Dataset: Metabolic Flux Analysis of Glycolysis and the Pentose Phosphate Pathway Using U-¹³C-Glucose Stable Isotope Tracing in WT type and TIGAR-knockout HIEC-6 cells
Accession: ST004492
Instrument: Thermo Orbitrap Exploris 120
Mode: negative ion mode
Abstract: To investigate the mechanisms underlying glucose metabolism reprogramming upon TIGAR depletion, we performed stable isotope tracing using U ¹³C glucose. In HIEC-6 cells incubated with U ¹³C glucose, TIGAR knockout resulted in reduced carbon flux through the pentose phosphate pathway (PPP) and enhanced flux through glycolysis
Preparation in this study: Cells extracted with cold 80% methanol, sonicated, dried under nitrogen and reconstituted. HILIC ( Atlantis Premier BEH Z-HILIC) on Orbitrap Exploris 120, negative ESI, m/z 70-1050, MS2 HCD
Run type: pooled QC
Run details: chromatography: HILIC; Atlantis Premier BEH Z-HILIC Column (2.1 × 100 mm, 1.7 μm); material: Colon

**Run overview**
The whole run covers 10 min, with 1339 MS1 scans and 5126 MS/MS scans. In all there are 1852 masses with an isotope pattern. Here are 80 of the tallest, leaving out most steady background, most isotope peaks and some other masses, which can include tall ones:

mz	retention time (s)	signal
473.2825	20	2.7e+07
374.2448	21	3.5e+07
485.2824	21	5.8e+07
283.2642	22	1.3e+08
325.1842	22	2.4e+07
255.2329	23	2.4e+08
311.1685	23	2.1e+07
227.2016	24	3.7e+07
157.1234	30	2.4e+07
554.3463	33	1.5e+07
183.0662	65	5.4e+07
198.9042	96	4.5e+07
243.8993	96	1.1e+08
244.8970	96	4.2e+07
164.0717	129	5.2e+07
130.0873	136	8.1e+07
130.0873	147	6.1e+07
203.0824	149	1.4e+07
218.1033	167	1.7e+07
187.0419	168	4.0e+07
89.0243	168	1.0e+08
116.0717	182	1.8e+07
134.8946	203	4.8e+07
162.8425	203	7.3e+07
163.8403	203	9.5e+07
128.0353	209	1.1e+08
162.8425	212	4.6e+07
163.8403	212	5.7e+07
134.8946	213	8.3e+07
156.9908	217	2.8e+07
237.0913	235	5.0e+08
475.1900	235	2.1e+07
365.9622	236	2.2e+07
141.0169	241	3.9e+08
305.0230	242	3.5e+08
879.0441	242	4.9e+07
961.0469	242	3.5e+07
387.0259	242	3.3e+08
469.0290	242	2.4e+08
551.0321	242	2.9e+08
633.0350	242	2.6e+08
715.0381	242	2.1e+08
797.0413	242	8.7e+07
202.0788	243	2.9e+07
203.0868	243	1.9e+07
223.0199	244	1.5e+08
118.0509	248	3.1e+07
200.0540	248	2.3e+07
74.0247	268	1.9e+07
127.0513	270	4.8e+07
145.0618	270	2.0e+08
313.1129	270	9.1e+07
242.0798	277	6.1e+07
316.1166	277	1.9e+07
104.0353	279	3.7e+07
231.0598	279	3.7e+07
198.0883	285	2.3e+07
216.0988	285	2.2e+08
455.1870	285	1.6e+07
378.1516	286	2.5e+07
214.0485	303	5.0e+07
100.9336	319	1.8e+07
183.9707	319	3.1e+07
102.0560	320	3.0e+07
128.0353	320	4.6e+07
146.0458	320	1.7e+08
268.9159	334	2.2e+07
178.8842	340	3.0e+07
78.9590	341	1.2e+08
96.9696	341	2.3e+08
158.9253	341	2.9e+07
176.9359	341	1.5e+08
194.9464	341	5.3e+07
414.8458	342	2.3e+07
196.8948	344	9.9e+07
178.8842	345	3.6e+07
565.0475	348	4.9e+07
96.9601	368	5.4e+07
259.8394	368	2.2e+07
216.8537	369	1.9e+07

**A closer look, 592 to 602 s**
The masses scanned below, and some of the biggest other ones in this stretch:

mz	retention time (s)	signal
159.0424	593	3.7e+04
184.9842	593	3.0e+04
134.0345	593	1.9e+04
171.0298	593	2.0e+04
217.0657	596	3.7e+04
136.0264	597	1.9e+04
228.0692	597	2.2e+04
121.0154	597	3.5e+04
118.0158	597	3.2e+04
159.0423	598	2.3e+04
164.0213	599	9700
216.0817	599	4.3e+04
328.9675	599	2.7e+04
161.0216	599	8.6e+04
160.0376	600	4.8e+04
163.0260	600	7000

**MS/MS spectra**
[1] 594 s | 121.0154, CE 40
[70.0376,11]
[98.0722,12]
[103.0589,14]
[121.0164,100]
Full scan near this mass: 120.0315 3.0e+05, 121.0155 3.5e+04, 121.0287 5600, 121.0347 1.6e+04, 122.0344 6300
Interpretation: Tentative composition C4HN4O-. This scan alone may not settle the call.

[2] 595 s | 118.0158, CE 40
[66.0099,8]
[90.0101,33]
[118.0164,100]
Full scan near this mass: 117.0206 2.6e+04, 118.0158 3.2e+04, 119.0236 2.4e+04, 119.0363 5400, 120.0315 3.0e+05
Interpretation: Likely formula C4HN5 ([M-H]-, ion C4N5-).

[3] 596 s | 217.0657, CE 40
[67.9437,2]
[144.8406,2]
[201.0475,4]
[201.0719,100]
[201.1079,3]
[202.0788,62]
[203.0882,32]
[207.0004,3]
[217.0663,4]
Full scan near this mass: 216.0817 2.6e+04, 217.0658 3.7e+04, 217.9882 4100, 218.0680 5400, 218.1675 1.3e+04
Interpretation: Tentative composition C16H9O-.

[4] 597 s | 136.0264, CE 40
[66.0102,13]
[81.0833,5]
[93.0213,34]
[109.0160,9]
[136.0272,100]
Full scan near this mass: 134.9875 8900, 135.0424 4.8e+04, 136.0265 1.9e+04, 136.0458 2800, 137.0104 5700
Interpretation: Likely formula C4H3N5O ([M-H]-, ion C4H2N5O-).

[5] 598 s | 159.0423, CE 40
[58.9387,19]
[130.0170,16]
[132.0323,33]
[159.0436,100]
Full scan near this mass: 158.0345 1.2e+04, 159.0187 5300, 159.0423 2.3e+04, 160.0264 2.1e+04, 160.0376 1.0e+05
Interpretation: Tentative composition C6H3N6-.

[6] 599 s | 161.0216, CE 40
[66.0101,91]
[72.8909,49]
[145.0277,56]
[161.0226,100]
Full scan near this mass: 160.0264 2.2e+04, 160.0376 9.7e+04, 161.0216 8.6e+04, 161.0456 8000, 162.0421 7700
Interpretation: Tentative composition C5HN6O-. This scan alone may not settle the call.

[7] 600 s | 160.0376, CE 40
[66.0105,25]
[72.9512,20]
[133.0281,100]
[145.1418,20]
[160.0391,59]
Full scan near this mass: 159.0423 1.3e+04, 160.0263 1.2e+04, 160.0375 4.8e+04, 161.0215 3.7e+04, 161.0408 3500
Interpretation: Composition C5H2N7-; not identified further. This scan alone may not settle the call.

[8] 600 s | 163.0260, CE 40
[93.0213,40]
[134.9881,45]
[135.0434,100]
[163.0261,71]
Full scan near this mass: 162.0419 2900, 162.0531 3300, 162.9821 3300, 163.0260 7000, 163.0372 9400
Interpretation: Tentative composition C6H3N4O2-. Another ion of the same compound would help confirm this. Much of the strong signal is not assigned to this ion. The spectrum may be mixed.

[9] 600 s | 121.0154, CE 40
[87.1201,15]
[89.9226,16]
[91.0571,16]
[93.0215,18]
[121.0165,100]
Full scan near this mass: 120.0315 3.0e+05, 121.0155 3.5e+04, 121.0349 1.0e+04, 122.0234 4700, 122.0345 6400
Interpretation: Tentative composition C4HN4O-. This scan alone may not settle the call.

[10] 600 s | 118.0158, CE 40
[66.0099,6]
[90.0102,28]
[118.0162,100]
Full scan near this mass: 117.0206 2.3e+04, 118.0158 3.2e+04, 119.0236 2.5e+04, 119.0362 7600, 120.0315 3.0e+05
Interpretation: Likely formula C4HN5 ([M-H]-, ion C4N5-).

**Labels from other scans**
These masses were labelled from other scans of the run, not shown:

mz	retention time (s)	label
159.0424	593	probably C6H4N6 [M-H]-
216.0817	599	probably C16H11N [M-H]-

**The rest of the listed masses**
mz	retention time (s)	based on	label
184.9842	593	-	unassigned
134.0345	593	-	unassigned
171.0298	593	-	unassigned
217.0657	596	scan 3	tentatively C16H9O-
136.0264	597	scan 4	probably C4H3N5O [M-H]-
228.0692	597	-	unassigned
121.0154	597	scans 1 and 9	tentatively C4HN4O-
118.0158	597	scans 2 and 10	probably C4HN5 [M-H]-
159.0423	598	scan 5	tentatively C6H3N6-
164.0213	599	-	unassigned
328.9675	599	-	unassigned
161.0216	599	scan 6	tentatively C5HN6O-
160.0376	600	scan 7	probably C5H2N7-
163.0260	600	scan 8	tentatively C6H3N4O2- (the spectrum may be mixed)